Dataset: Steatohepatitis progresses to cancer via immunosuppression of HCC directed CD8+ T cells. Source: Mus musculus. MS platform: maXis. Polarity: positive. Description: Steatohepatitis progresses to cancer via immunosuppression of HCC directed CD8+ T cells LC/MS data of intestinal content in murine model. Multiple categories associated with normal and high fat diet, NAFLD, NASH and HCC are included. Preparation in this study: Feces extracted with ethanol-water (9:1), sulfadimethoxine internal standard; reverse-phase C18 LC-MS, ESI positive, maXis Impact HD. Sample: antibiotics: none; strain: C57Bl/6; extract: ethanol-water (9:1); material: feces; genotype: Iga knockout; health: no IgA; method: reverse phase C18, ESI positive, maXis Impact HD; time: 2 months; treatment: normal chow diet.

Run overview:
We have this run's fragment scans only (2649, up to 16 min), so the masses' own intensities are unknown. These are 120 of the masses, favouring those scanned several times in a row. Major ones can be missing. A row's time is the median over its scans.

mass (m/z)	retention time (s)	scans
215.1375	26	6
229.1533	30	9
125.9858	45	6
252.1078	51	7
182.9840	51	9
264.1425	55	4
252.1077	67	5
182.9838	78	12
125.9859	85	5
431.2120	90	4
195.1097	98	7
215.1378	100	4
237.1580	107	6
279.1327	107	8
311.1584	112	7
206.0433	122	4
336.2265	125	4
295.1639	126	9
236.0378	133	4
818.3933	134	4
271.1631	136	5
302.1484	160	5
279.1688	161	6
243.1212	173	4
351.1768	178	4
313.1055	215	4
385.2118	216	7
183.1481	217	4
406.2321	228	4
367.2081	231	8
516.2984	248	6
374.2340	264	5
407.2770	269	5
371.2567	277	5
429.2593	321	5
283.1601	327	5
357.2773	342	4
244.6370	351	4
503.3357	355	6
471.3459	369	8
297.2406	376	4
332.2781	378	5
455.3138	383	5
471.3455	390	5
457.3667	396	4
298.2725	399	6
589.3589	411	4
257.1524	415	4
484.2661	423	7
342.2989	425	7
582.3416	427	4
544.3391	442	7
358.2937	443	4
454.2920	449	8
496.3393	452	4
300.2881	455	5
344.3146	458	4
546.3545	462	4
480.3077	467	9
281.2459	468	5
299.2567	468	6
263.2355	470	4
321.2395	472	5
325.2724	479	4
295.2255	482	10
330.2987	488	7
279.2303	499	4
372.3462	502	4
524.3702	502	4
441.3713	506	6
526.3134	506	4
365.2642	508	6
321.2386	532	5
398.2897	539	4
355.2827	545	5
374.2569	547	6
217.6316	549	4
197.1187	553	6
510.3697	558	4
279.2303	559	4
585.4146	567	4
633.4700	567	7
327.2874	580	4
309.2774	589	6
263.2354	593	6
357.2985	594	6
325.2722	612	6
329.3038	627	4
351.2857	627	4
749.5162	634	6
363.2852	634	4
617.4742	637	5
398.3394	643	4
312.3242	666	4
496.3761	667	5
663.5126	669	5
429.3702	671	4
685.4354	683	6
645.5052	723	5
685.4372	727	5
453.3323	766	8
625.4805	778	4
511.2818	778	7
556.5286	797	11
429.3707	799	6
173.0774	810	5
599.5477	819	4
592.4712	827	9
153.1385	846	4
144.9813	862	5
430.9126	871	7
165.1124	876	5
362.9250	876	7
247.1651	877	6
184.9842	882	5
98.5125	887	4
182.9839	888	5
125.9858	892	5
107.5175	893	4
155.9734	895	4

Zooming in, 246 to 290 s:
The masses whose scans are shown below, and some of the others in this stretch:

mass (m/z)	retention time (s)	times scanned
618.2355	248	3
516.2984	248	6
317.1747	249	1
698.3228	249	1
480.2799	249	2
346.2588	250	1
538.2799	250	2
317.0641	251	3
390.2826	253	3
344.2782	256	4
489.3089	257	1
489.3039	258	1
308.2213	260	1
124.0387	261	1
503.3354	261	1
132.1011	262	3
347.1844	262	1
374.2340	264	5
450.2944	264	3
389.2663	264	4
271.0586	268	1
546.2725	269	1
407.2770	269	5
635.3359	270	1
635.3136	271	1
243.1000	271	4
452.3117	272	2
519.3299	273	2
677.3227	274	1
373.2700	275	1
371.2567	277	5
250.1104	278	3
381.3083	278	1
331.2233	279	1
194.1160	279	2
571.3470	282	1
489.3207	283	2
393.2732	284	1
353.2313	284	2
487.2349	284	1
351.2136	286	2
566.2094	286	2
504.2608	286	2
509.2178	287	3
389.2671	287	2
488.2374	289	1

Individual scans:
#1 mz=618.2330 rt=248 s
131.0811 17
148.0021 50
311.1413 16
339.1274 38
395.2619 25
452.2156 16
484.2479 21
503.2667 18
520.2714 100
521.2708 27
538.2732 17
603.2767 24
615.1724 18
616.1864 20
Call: Ion formula probably C26H45NNaO10S2+. This scan alone may not settle the call. Confidence 0.80.
Annotated peaks: m/z 520.2714 C26H43NNaO6S+

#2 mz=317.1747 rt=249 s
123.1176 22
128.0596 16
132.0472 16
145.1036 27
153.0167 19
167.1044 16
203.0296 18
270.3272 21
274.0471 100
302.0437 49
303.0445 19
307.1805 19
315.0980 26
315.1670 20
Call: Ion formula probably C19H25O4+. This scan alone may not settle the call. Some main peaks are unassigned, so the spectrum may be mixed.

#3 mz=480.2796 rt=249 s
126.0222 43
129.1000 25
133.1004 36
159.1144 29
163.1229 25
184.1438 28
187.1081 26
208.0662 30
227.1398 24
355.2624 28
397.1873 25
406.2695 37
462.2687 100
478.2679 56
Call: Likely formula C26H45NO7S ([M+H-2H2O]+, ion C26H42NO5S+). This scan alone may not settle the call. Confidence 0.74.
Annotated peaks: m/z 126.0222 C2H8NO3S+; m/z 133.1004 C10H13+; m/z 159.1144 C12H15+; m/z 227.1398 C16H19O+; m/z 462.2687 C26H40NO4S+

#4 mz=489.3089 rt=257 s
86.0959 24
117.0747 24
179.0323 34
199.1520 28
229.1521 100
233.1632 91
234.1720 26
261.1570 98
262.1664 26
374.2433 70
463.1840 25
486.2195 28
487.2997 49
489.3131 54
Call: Low-mass fragments fit 86.0959 C5H12N+. Commonly read as 86.0959 (leucine or isoleucine immonium), though other structures fit.

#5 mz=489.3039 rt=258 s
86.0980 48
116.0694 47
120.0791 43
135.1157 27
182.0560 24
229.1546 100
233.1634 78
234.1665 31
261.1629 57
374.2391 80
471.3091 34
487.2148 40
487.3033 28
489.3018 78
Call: Ion formula probably C26H41N4O5+. Confidence 0.59.
Annotated peaks: m/z 116.0694 C5H10NO2+; m/z 120.0791 C8H10N+; m/z 135.1157 C10H15+; m/z 182.0560 C7H8N3O3+; m/z 229.1546 C11H21N2O3+; m/z 233.1634 C14H21N2O+; m/z 261.1629 C20H21+; m/z 374.2391 C21H32N3O3+; m/z 489.3018 C26H41N4O5+ (precursor)

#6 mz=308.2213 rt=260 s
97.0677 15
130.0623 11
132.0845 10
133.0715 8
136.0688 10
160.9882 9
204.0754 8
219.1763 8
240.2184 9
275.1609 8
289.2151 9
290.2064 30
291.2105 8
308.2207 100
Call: Ion formula probably C18H30NO3+.

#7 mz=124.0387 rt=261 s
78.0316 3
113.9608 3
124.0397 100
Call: Ion formula C6H6NO2+; adduct and structure open. This scan alone may not settle the call.

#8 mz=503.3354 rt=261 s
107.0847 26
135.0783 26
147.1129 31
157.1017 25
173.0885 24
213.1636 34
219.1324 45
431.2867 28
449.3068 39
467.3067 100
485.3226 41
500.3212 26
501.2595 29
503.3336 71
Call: Ion formula probably C30H47O6+. Some main peaks are unassigned, so the spectrum may be mixed.

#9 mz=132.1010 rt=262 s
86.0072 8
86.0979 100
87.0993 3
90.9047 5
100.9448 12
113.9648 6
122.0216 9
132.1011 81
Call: Ion formula C6H14NO2+; adduct and structure open. This scan alone may not settle the call.

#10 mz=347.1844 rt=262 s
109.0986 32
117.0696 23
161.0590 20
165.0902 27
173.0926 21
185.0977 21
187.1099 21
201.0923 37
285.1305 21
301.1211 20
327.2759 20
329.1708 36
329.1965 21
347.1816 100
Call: Ion formula probably C20H27O5+. Some main peaks are unassigned, so the spectrum may be mixed.

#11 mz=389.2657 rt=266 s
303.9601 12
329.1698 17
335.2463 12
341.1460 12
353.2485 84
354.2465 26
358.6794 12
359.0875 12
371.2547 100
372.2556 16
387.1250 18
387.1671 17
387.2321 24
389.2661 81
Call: Ion formula probably C24H37O4+.

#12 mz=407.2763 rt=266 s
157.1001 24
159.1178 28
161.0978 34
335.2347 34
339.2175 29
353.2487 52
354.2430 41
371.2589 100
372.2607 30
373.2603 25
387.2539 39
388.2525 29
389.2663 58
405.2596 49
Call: Ion formula C24H39O5+; adduct and structure open.

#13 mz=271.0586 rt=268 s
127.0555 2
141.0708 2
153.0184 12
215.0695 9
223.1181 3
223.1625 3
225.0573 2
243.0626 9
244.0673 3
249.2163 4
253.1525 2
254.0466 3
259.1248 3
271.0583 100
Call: Ion formula C15H11O5+; adduct and structure open.

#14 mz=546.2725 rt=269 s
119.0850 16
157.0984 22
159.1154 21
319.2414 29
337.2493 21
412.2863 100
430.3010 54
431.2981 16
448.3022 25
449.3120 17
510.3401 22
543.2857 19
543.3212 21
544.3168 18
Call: Ion formula probably C26H44NO9S+. Confidence 0.54.
Annotated peaks: m/z 119.0850 C9H11+; m/z 159.1154 C12H15+; m/z 337.2493 C24H33O+; m/z 431.2981 C23H43O7+; m/z 448.3022 C26H42NO5+
Structure candidates for C26H43NO9S [M+H]+, most likely first: CC(CCC(=O)NCC(=O)O)C1CCC2C3C(OS(=O)(=O)O)CC4CC(O)CCC4(C)C3CC(O)C12C: 13%; CC(CCC(=O)NCC(=O)O)C1CCC2C3C(O)CC4CC(OS(=O)(=O)O)CCC4(C)C3CC(O)C12C: 8%; Cholane glycine derivative, CC(CCC(=O)NCC(=O)O)C1CCC2C3C(O)CC4CC(O)CCC4(C)C3CC(OS(=O)(=O)O)C12C: 4%; something else: 75%

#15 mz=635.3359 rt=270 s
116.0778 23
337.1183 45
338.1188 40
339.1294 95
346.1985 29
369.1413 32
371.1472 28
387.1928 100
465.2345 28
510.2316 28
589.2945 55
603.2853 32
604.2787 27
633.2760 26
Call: Precursor loses C2H6O to 589.2945.

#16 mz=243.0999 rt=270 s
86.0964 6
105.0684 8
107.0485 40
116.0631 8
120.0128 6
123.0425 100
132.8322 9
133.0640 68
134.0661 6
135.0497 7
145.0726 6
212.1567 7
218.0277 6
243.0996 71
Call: Likely formula C15H14O3 ([M+H]+, ion C15H15O3+). This scan alone may not settle the call. Confidence 0.83.
Annotated peaks: m/z 105.0684 C8H9+; m/z 107.0485 C7H7O+; m/z 123.0425 C7H7O2+; m/z 133.0640 C9H9O+; m/z 243.0996 C15H15O3+ (precursor)
Structure candidates for C15H14O3 [M+H]+, most likely first: Equol, Oc1ccc(C2COc3cc(O)ccc3C2)cc1: 18%; 4-(3,4-dihydro-2H-chromen-3-yl)benzene-1,3-diol, Oc1ccc(C2COc3ccccc3C2)c(O)c1: 7%; 2-(3-hydroxyphenyl)-3,4-dihydro-2H-chromen-7-ol, Oc1cccc(C2CCc3ccc(O)cc3O2)c1: 3%; something else: 72%

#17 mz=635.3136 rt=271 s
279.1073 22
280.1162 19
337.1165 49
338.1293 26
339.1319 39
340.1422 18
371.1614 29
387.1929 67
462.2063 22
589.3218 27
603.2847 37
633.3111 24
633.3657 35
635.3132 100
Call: Precursor loses CH4O to 603.2847.

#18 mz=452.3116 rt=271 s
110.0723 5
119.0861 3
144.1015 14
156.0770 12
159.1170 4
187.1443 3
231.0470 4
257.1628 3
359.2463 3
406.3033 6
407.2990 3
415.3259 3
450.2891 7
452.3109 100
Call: Ion formula probably C24H42N3O5+. This scan alone may not settle the call. Confidence 0.76.
Annotated peaks: m/z 119.0861 C9H11+; m/z 144.1015 C7H14NO2+; m/z 159.1170 C12H15+; m/z 187.1443 C9H19N2O2+; m/z 406.3033 C23H40N3O3+; m/z 452.3109 C24H42N3O5+ (precursor)

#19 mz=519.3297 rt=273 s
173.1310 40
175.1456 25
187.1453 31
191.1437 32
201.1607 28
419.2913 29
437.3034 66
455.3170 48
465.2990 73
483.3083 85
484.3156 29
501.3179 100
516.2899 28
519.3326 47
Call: Ion formula C30H47O7+; adduct and structure open. Confidence 1.00.
Annotated peaks: m/z 173.1310 C13H17+; m/z 175.1456 C13H19+; m/z 187.1453 C14H19+; m/z 191.1437 C13H19O+; m/z 201.1607 C15H21+; m/z 419.2913 C29H39O2+; m/z 437.3034 C29H41O3+; m/z 455.3170 C29H43O4+; m/z 465.2990 C30H41O4+; m/z 483.3083 C30H43O5+; m/z 501.3179 C30H45O6+; m/z 519.3326 C30H47O7+ (precursor)

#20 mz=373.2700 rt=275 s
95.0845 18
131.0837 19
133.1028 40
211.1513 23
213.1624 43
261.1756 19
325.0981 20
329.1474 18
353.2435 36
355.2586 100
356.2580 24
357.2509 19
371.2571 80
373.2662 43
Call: Ion formula C24H37O3+; adduct and structure open. This scan alone may not settle the call. Some main peaks are unassigned, so the spectrum may be mixed.

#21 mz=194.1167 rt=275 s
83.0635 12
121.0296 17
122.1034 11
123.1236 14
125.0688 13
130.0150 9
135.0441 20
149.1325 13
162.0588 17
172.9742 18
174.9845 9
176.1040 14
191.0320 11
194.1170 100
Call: Ion formula probably C11H16NO2+.

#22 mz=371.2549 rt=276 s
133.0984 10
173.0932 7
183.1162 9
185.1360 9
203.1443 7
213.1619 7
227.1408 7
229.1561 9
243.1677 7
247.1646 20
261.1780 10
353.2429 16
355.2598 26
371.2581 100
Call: Ion formula C24H35O3+; adduct and structure open. This scan alone may not settle the call.

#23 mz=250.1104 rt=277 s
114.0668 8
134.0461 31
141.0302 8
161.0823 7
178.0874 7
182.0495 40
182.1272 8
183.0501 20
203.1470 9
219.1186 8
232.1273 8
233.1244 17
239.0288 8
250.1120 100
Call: Ion formula probably C11H16N5S+. This scan alone may not settle the call.

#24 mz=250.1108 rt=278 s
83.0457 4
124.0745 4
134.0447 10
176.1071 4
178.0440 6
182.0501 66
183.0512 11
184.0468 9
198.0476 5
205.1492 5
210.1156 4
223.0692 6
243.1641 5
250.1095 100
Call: Tentatively N-(3-methylbut-2-enyl)-2-methylsulfanyl-7H-purin-6-amine, CSc1nc(NCC=C(C)C)c2[nH]cnc2n1 (C11H15N5S, [M+H]+). This scan alone may not settle the call. Confidence 0.54.
Annotated peaks: m/z 134.0447 C5H4N5+; m/z 178.0440 C8H8N3S+; m/z 182.0501 C6H8N5S+; m/z 250.1095 C11H16N5S+ (precursor)
Structure candidates for C11H15N5S [M+H]+, most likely first: N-(3-methylbut-2-enyl)-2-methylsulfanyl-7H-purin-6-amine, CSc1nc(NCC=C(C)C)c2[nH]cnc2n1: 54%; something else: 46%

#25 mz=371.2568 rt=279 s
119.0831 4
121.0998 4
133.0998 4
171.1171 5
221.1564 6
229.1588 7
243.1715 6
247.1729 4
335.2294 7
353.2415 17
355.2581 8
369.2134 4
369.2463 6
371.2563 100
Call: Ion formula probably C24H35O3+.

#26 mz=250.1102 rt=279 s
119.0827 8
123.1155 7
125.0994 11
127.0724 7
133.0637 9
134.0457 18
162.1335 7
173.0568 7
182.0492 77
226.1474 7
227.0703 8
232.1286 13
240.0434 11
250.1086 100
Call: Ion formula probably C11H16N5S+. Confidence 0.68.
Annotated peaks: m/z 134.0457 C5H4N5+; m/z 182.0492 C6H8N5S+; m/z 250.1086 C11H16N5S+ (precursor)

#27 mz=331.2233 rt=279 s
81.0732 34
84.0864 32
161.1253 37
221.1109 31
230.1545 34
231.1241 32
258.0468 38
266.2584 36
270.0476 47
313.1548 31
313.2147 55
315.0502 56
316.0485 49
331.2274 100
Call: Ion formula probably C21H31O3+. This scan alone may not settle the call. Some main peaks are unassigned, so the spectrum may be mixed.

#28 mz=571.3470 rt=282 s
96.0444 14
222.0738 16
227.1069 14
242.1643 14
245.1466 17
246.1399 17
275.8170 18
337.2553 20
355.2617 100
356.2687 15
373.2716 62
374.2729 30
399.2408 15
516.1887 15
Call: Ion formula probably C30H51O10+. Some main peaks are unassigned, so the spectrum may be mixed.

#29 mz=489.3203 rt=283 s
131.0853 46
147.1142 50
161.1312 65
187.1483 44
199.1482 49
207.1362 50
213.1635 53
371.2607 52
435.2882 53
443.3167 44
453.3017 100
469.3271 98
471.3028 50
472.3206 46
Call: Ion formula probably C29H45O6+. Confidence 0.64.
Annotated peaks: m/z 131.0853 C10H11+; m/z 161.1312 C12H17+; m/z 187.1483 C14H19+; m/z 199.1482 C15H19+; m/z 207.1362 C13H19O2+; m/z 213.1635 C16H21+; m/z 435.2882 C29H39O3+; m/z 443.3167 C28H43O4+; m/z 453.3017 C29H41O4+

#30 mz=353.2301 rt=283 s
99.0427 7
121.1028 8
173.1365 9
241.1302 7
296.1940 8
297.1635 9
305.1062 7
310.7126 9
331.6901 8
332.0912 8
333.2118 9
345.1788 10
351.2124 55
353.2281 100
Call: Ion formula C20H33O5+; adduct and structure open. This scan alone may not settle the call.

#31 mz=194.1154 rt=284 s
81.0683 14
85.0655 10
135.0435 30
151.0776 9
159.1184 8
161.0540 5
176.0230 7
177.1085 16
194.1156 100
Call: Ion formula C11H16NO2+; adduct and structure open. This scan alone may not settle the call. Confidence 0.90.
Annotated peaks: m/z 81.0683 C6H9+; m/z 85.0655 C5H9O+; m/z 135.0435 C8H7O2+; m/z 194.1156 C11H16NO2+ (precursor)

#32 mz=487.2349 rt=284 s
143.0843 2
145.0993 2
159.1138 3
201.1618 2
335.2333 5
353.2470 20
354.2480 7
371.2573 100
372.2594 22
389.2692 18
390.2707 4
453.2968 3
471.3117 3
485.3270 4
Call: Likely formula C24H38O8S ([M+H]+, ion C24H39O8S+). Confidence 0.77. Class: Steroids and steroid derivatives.
Annotated peaks: m/z 353.2470 C21H37O2S+; m/z 371.2573 C21H39O3S+; m/z 389.2692 C24H37O4+
Structure candidates for C24H38O8S [M+H]+, most likely first: CC(CCC(=O)O)C1CCC2C3C(OS(=O)(=O)O)CC4CC(=O)CCC4(C)C3CC(O)C12C: 32%; CC(CCC(=O)O)C1CCC2C3C(O)CC4CC(=O)CCC4(C)C3CC(OS(=O)(=O)O)C12C (in silico): 4%; CC(CCC(=O)O)C1CCC2C3C(O)C=C4CC(OS(=O)(=O)O)CCC4(C)C3CC(O)C12C (in silico): 3%; something else: 61%

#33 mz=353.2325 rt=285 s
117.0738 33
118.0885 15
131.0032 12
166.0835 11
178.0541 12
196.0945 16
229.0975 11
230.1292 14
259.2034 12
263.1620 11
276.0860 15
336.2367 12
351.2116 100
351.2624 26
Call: Ion formula probably C20H33O5+. This scan alone may not settle the call. Some main peaks are unassigned, so the spectrum may be mixed.

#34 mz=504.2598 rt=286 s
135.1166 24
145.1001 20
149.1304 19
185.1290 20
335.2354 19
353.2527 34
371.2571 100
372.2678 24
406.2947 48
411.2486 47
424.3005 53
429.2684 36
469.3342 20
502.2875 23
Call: Elutes with scan 32, and together they fit one molecule, C24H38O8S, as [M+H]+ there and [M+NH4]+ here. The ion is then C24H42NO8S+.
Annotated peaks: m/z 135.1166 C10H15+; m/z 145.1001 C11H13+; m/z 149.1304 C11H17+; m/z 335.2354 C21H35OS+; m/z 353.2527 C17H37O7+; m/z 371.2571 C21H39O3S+; m/z 406.2947 C24H40NO4+; m/z 424.3005 C24H42NO5+

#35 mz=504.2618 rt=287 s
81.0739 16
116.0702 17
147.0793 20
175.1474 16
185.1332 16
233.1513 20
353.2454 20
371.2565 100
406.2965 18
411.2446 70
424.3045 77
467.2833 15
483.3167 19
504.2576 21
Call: Comes out with scan 32, and the two masses fit one molecule, C24H38O8S, as [M+H]+ there and [M+NH4]+ here. That would make the ion C24H42NO8S+.
Annotated peaks: m/z 147.0793 C10H11O+; m/z 175.1474 C13H19+; m/z 233.1513 C15H21O2+; m/z 353.2454 C21H37O2S+; m/z 371.2565 C21H39O3S+; m/z 406.2965 C24H40NO4+; m/z 424.3045 C24H42NO5+; m/z 504.2576 C24H42NO8S+ (precursor)

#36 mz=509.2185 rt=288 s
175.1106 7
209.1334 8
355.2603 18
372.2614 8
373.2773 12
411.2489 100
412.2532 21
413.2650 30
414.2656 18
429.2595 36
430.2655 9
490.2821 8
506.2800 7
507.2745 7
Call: Comes out with scan 32, and together they fit one molecule, C24H38O8S, as [M+H]+ there and [M+Na]+ here. So this ion is probably C24H38NaO8S+.
Annotated peaks: m/z 175.1106 C12H15O+; m/z 355.2603 C22H36NaO2+; m/z 411.2489 C24H36NaO4+; m/z 413.2650 C24H38NaO4+; m/z 429.2595 C24H38NaO5+

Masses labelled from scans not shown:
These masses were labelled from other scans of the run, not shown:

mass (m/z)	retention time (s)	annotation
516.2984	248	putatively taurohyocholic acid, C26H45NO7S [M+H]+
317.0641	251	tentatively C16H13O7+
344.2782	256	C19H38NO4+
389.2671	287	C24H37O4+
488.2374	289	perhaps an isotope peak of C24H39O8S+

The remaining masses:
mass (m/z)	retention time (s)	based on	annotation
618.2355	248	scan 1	tentatively C26H45NNaO10S2+
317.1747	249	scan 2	tentatively C19H25O4+ (the spectrum may be mixed)
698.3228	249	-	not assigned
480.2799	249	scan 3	probably C26H45NO7S [M+H-2H2O]+
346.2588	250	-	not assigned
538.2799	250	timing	probably [M+Na]+ of the molecule that gives 516.2984 (putatively taurohyocholic acid)
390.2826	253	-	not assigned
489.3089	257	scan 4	not assigned
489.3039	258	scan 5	tentatively C26H41N4O5+
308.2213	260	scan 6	tentatively C18H30NO3+
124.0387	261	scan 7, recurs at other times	probably C6H6NO2+ (perhaps background, or a peak's tail)
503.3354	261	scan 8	tentatively C30H47O6+ (the spectrum may be mixed)
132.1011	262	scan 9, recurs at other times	probably C6H14NO2+ (perhaps background, or a peak's tail)
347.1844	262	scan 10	tentatively C20H27O5+ (the spectrum may be mixed)
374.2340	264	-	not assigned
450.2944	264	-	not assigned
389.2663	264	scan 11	tentatively C24H37O4+
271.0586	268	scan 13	probably C15H11O5+
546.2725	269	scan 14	tentatively C26H44NO9S+
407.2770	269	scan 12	probably C24H39O5+
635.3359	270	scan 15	not assigned
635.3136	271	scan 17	not assigned
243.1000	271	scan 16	probably C15H14O3 [M+H]+
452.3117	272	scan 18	tentatively C24H42N3O5+
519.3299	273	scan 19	C30H47O7+
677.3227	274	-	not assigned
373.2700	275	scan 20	probably C24H37O3+ (the spectrum may be mixed)
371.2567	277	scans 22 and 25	probably C24H35O3+
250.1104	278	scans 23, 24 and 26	tentatively N-(3-methylbut-2-enyl)-2-methylsulfanyl-7H-purin-6-amine, C11H15N5S [M+H]+
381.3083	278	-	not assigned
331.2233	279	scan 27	tentatively C21H31O3+ (the spectrum may be mixed)
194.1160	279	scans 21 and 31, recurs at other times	tentatively C11H16NO2+ (perhaps background, or a peak's tail)
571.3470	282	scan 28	tentatively C30H51O10+ (the spectrum may be mixed)
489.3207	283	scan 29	tentatively C29H45O6+
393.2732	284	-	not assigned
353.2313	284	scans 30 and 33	probably C20H33O5+
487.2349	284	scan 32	probably C24H38O8S [M+H]+
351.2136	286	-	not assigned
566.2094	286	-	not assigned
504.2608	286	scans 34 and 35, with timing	probably [M+NH4]+ of the molecule that gives 487.2349 (C24H38O8S)
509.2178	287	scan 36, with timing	probably [M+Na]+ of the molecule that gives 487.2349 (C24H38O8S)

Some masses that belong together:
- At 248 s, 2 masses probably come from one molecule, putatively taurohyocholic acid (C26H45NO7S): 516.2984 [M+H]+ and 538.2799 [M+Na]+.
- At 284 s, 3 masses probably come from one molecule, C24H38O8S: 487.2349 [M+H]+, 509.2178 [M+Na]+ and 504.2608 [M+NH4]+.